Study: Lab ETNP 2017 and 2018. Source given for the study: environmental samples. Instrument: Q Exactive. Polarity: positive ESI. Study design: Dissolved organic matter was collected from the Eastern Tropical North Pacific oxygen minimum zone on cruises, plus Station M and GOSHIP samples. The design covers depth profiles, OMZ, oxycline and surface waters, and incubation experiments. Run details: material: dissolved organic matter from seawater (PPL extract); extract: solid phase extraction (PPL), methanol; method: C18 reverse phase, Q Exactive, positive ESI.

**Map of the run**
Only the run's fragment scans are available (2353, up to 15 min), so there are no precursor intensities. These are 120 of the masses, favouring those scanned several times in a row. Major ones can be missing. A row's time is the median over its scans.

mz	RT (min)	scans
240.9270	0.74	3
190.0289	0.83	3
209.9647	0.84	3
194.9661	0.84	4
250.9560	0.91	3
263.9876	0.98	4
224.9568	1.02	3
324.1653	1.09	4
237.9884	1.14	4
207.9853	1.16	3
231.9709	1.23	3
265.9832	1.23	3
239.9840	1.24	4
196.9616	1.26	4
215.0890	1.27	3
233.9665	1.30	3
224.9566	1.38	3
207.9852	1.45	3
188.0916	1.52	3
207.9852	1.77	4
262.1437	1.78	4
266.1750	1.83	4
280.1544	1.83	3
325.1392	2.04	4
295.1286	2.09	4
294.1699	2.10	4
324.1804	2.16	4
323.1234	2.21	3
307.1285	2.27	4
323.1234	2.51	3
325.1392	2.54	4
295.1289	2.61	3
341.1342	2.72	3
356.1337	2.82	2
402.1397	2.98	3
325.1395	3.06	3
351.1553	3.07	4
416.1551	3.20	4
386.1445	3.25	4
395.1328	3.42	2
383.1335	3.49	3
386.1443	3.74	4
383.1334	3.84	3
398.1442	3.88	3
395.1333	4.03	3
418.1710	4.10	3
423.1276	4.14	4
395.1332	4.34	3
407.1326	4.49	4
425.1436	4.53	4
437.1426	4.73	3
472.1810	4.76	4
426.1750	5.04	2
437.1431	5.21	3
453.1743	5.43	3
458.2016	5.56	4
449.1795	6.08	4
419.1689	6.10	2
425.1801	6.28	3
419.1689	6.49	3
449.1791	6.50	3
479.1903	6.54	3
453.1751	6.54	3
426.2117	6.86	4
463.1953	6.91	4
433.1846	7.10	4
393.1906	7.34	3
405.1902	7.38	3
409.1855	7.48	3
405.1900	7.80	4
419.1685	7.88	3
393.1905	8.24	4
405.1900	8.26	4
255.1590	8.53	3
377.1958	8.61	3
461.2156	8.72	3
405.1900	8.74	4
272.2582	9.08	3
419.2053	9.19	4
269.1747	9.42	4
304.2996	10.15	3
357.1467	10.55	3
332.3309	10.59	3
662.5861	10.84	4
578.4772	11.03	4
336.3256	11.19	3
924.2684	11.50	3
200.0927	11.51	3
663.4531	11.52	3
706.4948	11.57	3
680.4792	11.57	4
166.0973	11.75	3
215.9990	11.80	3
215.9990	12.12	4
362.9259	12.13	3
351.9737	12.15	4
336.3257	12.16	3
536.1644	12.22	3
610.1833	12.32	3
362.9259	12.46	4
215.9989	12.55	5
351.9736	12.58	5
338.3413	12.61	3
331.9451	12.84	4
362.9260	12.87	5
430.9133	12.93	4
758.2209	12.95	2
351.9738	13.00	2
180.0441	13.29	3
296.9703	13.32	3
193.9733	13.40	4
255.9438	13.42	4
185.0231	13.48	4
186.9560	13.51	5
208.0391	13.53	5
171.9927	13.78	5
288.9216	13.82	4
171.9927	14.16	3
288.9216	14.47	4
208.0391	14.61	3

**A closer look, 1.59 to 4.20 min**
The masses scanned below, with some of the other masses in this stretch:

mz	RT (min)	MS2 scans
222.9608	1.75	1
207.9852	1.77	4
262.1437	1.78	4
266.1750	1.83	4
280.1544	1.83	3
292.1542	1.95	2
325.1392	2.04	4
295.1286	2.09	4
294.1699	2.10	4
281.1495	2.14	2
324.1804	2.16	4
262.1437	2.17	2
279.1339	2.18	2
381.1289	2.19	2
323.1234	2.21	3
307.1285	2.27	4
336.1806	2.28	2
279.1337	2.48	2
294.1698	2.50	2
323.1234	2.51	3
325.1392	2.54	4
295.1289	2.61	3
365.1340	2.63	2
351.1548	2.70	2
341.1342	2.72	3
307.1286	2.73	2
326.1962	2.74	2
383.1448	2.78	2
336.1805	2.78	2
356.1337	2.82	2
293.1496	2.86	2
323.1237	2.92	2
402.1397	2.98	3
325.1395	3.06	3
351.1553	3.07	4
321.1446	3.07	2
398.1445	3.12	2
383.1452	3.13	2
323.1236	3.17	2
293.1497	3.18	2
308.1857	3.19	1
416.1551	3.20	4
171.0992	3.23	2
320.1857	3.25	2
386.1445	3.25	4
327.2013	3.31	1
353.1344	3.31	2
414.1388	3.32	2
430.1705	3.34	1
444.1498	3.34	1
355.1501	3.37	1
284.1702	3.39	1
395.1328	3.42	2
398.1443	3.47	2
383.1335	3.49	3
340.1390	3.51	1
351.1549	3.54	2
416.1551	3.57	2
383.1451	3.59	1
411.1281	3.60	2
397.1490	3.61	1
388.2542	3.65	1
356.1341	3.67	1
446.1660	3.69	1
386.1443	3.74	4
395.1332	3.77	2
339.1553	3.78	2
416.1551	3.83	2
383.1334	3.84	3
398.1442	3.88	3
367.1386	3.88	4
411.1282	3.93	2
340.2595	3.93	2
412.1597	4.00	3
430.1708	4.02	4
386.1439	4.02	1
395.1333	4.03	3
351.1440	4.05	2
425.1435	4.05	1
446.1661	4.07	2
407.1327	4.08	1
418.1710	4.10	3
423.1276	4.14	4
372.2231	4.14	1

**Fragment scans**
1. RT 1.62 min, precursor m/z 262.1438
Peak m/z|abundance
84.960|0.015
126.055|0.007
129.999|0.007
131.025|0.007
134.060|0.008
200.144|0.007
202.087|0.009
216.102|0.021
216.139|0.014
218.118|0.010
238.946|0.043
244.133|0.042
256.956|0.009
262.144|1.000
Ion formula probably C15H20NO3+. (p = 0.79).
Peak assignments:
  262.144 precursor
  244.133 C15H18NO2+ loss of H2O
  218.118 C13H16NO2+ loss of C2H4O
  216.139 C14H18NO+ loss of CH2O2
  216.102 C13H14NO2+ loss of C2H6O
  202.087 C12H12NO2+ loss of C3H8O
  200.144 C14H18N+ loss of CH2O3
  134.060 C8H8NO+
  126.055 C6H8NO2+

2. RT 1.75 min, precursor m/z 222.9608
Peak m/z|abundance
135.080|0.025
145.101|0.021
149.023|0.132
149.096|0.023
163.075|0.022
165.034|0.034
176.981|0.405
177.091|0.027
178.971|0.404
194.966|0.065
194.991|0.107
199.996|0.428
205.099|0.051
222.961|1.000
Likely inorganic or metal-containing ion. (p = 0.80)

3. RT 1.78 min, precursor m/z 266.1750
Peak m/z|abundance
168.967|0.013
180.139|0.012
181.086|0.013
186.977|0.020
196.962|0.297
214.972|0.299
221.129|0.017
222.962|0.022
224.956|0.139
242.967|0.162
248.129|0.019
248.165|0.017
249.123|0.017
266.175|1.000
The ion is C15H24NO3+. A better scan would help confirm this.

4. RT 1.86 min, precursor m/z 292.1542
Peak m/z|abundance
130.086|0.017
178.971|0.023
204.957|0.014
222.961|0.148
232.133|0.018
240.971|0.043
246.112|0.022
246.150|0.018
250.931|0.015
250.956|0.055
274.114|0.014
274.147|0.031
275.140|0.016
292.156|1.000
C16H22NO4+; most likely C16H21NO4 as [M+H]+. No structure assigned.

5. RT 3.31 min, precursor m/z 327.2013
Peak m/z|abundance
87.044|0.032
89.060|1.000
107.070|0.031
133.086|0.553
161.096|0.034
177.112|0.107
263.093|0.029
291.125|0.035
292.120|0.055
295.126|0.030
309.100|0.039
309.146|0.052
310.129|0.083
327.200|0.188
Likely heptaethylene glycol, OCCOCCOCCOCCOCCOCCOCCO or a close isomer (C14H30O8, [M+H]+). (p = 0.70).
Peak assignments:
  327.200 precursor
  177.112 C8H17O4+
  133.086 C6H13O3+
  89.060 C4H9O2+
Ranked candidates for C14H30O8 [M+H]+:
  heptaethylene glycol, OCCOCCOCCOCCOCCOCCOCCO (14%)
  not listed (86%)

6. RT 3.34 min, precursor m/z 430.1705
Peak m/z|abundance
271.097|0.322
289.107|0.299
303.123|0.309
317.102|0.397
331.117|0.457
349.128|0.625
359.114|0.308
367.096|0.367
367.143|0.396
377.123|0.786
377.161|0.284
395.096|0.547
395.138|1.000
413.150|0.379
C19H28NO10+; most likely C19H24O10 as [M+NH4]+. No structure assigned. (p = 0.97).
Peak assignments:
  377.123 C19H21O8+ loss of 2 H2O + NH3
  349.128 C18H21O7+
  331.117 C18H19O6+
  317.102 C17H17O6+
  303.123 C17H19O5+
  289.107 C16H17O5+
  271.097 C16H15O4+

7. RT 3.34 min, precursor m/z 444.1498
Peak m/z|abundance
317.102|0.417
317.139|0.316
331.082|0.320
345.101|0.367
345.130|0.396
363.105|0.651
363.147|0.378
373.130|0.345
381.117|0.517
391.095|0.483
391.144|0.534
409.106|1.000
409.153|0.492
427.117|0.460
The ion is C19H26NO11+. A better scan would help confirm this.

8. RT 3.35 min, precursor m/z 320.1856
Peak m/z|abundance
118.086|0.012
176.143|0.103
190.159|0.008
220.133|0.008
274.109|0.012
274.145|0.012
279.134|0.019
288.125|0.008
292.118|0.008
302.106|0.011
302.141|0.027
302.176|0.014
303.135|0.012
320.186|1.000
C18H26NO4+; most likely C18H25NO4 as [M+H]+. No structure assigned. (p = 0.77).
Peak assignments:
  320.186 precursor
  220.133 C13H18NO2+
  190.159 C13H20N+
  176.143 C12H18N+
  118.086 C5H12NO2+

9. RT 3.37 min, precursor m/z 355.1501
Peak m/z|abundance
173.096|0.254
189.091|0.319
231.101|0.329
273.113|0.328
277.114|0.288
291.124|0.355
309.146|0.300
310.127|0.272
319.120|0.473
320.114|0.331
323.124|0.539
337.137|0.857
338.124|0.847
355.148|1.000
The ion is C16H23N2O7+. Another ion of the same compound would help confirm this. (p = 0.96).
Peak assignments:
  355.148 precursor
  338.124 C16H20NO7+ loss of NH3
  323.124 C15H19N2O6+ loss of CH4O
  231.101 C14H15O3+
  189.091 C12H13O2+
  173.096 C12H13O+

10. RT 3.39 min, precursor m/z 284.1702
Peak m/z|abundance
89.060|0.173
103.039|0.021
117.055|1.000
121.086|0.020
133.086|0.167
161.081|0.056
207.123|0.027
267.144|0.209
[M+NH4]+ of C11H22O7; best candidate, uncertain: COC(=O)COCCOCCOCCOCCO. (p = 0.69).
Peak assignments:
  267.144 C11H23O7+ loss of NH3
  133.086 C6H13O3+
  117.055 C5H9O3+
  89.060 C4H9O2+
Ranked candidates for C11H22O7 [M+NH4]+:
  COC(=O)COCCOCCOCCOCCO (69%)
  not listed (31%)

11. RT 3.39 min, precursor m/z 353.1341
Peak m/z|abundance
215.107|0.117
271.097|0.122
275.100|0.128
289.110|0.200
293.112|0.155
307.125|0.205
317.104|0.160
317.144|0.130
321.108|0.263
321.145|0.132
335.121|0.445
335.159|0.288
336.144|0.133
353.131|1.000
Losses from the precursor: CH4O to 321.108.

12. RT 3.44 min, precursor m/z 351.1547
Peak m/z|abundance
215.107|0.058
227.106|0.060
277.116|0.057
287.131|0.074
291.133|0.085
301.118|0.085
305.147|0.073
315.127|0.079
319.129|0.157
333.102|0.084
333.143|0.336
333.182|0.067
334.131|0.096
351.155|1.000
Ion formula probably C17H23N2O6+. A better scan would help confirm this.

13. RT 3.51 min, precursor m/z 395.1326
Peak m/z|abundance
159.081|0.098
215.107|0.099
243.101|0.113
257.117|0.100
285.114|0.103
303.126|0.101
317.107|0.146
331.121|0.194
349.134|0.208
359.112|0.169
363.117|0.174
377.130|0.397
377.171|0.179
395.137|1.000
Losses from the precursor: 2 H2O to 359.112.

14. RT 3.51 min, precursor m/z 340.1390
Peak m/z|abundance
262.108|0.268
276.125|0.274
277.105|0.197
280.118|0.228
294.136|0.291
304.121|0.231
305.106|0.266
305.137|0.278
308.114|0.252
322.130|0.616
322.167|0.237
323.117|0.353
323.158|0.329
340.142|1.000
The ion is C16H22NO7+. Another ion of the same compound would help confirm this.

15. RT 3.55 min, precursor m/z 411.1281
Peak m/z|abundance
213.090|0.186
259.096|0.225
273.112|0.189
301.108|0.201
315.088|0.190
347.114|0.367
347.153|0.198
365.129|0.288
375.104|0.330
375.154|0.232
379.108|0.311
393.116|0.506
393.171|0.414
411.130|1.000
The ion is C19H23O10+. A better scan would help confirm this.

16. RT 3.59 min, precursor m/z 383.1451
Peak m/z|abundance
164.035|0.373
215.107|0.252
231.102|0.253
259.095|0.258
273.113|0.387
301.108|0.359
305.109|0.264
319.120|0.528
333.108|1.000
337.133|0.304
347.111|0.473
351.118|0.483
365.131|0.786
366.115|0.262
Losses from the precursor: CH4O to 351.118.

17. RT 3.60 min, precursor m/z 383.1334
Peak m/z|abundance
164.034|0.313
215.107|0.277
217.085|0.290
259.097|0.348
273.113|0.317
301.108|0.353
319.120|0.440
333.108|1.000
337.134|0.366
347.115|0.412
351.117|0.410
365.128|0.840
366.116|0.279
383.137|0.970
Not annotated.

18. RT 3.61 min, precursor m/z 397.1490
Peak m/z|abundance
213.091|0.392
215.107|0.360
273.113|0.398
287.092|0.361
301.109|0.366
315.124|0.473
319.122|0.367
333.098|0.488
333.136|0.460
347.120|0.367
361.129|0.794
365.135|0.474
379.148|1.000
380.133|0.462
Ion formula probably C19H25O9+.

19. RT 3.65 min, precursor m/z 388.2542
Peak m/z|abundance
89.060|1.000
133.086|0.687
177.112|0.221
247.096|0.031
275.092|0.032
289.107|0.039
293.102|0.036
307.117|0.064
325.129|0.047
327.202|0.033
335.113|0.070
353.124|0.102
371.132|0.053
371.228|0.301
[M+NH4]+ of C16H34O9; best candidate, uncertain: Octaethylene glycol, OCCOCCOCCOCCOCCOCCOCCOCCO. (p = 0.61).
Peak assignments:
  371.228 C16H35O9+ loss of NH3
  177.112 C8H17O4+
  133.086 C6H13O3+
  89.060 C4H9O2+
Ranked candidates for C16H34O9 [M+NH4]+:
  Octaethylene glycol, OCCOCCOCCOCCOCCOCCOCCOCCO (61%)
  not listed (39%)

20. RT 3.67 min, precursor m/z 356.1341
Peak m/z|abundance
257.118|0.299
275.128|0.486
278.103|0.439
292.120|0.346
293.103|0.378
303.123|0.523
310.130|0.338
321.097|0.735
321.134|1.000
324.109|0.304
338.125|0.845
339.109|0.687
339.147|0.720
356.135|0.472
The ion is C16H22NO8+.

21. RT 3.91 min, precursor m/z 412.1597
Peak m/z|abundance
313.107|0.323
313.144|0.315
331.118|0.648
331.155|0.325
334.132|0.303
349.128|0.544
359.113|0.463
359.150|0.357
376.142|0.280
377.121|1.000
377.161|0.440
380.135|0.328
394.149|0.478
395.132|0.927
The ion is C19H26NO9+.

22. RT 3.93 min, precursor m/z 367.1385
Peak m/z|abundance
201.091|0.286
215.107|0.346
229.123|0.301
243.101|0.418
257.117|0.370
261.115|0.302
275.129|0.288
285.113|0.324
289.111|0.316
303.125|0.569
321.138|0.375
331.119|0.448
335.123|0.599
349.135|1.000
No annotation.

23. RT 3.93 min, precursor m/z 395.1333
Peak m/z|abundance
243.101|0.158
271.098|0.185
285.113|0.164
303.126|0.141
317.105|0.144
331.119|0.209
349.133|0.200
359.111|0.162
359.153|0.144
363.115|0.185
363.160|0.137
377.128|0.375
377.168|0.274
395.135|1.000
C19H23O9+; most likely C19H22O9 as [M+H]+. No structure assigned.

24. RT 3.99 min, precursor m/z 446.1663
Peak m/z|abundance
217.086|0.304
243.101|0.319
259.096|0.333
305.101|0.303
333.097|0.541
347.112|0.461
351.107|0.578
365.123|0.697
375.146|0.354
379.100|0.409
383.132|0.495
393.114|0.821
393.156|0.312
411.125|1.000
C19H28NO11+; most likely C19H24O11 as [M+NH4]+. No structure assigned. (p = 0.87).
Peak assignments:
  365.123 C18H21O8+
  351.107 C17H19O8+
  347.112 C18H19O7+
  333.097 C17H17O7+
  305.101 C16H17O6+
  243.101 C15H15O3+
  217.086 C13H13O3+

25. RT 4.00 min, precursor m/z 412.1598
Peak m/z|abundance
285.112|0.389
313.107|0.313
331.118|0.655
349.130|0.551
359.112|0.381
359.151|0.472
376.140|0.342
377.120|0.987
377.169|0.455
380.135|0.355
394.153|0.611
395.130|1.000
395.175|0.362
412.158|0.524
The ion is C19H26NO9+.

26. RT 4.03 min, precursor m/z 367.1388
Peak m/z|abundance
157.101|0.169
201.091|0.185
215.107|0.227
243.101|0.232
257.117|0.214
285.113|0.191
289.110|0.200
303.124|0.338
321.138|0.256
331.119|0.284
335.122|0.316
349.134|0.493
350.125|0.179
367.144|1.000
Losses from the precursor: 2 H2O to 331.119, CH2O2 + H2O to 303.124. Small ions: 157.101 C12H13+.

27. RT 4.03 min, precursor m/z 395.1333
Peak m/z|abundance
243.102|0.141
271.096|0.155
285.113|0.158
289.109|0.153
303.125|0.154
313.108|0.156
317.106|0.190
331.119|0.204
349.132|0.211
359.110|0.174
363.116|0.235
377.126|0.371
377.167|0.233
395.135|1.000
C19H23O9+; most likely C19H22O9 as [M+H]+. No structure assigned.

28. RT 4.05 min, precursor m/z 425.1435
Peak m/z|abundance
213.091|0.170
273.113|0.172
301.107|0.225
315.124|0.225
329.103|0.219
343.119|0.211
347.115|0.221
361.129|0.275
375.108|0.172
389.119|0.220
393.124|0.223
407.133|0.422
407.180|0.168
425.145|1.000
C20H25O10+; most likely C20H24O10 as [M+H]+. No structure assigned. (p = 0.85).
Peak assignments:
  425.145 precursor
  407.133 C20H23O9+ loss of H2O
  375.108 C19H19O8+
  361.129 C19H21O7+ loss of CH2O2 + H2O
  343.119 C19H19O6+
  301.107 C17H17O5+
  273.113 C16H17O4+
  213.091 C14H13O2+

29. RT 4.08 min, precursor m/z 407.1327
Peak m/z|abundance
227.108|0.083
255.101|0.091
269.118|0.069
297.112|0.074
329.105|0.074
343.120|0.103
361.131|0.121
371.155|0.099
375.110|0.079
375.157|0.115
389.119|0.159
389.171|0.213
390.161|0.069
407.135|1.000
Comes out with scan 28, and the two masses fit one molecule, C20H24O10, as [M+H]+ there and [M+H-H2O]+ here. From this scan alone: Likely calcium adduct ion: CaC18H27N2O4S+. (p = 0.73)

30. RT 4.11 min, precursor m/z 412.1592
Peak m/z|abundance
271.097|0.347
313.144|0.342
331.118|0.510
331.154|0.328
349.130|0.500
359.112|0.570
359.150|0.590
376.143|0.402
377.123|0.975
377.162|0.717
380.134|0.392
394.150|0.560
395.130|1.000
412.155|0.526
Losses from the precursor: CH4O to 380.134, H2O + NH3 to 377.123.

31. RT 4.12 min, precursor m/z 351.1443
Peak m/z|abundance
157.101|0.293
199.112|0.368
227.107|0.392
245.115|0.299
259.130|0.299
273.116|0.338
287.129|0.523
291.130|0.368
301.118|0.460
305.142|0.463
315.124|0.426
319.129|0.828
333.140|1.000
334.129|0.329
Losses from the precursor: 2 H2O to 315.124, CH2O2 + H2O to 287.129. Small ions: 157.101 C12H13+.

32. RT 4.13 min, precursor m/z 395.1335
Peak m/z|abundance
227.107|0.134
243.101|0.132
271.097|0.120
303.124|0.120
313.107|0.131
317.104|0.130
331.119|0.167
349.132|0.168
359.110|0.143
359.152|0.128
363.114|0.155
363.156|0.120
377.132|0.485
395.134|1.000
C19H23O9+; most likely C19H22O9 as [M+H]+. No structure assigned.

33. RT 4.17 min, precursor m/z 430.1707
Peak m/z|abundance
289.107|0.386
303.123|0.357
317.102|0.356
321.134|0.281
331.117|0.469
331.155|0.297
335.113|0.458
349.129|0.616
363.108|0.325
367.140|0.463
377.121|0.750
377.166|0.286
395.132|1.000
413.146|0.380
C19H28NO10+; most likely C19H24O10 as [M+NH4]+. No structure assigned. (p = 0.94).
Peak assignments:
  367.140 C18H23O8+ loss of CH5NO2
  363.108 C18H19O8+
  349.129 C18H21O7+
  335.113 C17H19O7+
  331.117 C18H19O6+
  321.134 C17H21O6+
  317.102 C17H17O6+
  303.123 C17H19O5+
  289.107 C16H17O5+

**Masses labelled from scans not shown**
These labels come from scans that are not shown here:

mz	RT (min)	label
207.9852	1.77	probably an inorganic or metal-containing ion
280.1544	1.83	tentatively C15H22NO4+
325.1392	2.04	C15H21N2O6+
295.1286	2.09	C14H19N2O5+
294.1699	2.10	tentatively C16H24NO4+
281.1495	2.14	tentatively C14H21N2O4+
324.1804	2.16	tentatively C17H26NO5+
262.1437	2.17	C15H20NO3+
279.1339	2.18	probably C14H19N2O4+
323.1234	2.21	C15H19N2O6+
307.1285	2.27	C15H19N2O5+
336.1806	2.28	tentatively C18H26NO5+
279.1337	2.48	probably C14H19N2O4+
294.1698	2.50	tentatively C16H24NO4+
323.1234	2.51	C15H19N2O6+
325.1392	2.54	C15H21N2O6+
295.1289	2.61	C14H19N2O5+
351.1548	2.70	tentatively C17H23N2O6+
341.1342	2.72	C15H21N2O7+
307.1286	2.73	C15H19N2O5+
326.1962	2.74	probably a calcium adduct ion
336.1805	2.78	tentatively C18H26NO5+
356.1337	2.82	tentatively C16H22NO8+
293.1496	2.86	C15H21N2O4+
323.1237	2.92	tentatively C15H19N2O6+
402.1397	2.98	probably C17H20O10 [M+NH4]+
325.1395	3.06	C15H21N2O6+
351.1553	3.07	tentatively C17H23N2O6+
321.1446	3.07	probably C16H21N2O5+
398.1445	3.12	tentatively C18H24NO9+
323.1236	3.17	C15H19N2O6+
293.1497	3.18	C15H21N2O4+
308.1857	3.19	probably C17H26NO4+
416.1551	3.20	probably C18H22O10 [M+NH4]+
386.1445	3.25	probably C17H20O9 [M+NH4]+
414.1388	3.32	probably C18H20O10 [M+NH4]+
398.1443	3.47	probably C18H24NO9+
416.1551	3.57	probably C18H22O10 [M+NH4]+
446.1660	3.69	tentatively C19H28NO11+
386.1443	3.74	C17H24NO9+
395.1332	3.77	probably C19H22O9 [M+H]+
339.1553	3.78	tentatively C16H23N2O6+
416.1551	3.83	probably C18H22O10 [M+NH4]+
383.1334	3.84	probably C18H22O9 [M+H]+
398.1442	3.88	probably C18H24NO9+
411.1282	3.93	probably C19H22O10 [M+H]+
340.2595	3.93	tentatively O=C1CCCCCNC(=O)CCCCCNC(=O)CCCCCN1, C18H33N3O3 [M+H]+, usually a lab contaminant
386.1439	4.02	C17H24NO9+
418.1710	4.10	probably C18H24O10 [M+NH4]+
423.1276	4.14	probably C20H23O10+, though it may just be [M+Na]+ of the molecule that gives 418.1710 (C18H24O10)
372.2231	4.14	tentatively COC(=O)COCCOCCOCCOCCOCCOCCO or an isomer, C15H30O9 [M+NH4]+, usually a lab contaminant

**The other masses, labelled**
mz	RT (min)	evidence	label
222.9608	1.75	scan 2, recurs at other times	probably an inorganic or metal-containing ion (perhaps background, or a peak's tail)
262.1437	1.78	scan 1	tentatively C15H20NO3+
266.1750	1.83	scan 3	probably C15H24NO3+
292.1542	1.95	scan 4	probably C16H21NO4 [M+H]+
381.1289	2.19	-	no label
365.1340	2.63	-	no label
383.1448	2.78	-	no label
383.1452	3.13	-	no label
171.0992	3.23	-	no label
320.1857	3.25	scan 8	probably C18H25NO4 [M+H]+
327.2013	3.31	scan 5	likely heptaethylene glycol or an isomer, C14H30O8 [M+H]+, usually a lab contaminant
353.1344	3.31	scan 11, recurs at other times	no label (perhaps background, or a peak's tail)
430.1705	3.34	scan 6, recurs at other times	probably C19H24O10 [M+NH4]+ (perhaps background, or a peak's tail)
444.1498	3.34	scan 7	probably C19H26NO11+
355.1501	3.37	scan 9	probably C16H23N2O7+
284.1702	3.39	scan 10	tentatively COC(=O)COCCOCCOCCOCCO, C11H22O7 [M+NH4]+, usually a lab contaminant
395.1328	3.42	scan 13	no label
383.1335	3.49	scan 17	no label
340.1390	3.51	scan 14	probably C16H22NO7+
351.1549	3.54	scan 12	tentatively C17H23N2O6+
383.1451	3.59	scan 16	no label
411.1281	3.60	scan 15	probably C19H23O10+
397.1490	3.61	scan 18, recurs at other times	tentatively C19H25O9+ (perhaps background, or a peak's tail)
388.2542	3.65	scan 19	tentatively Octaethylene glycol, C16H34O9 [M+NH4]+, usually a lab contaminant
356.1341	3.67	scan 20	probably C16H22NO8+
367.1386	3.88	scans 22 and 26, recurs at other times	no label (perhaps background, or a peak's tail)
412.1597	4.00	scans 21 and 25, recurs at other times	probably C19H26NO9+ (perhaps background, or a peak's tail)
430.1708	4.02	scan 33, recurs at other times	probably C19H24O10 [M+NH4]+ (perhaps background, or a peak's tail)
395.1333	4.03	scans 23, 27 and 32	probably C19H22O9 [M+H]+
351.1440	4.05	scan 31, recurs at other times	no label (perhaps background, or a peak's tail)
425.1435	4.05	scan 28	probably C20H24O10 [M+H]+
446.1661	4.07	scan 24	probably C19H24O11 [M+NH4]+
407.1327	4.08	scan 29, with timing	probably [M+H-H2O]+ of the molecule that gives 425.1435 (C20H24O10)

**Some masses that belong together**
- At 4.05 min, 2 masses probably come from one molecule, C20H24O10: 425.1435 [M+H]+ and 407.1327 [M+H-H2O]+.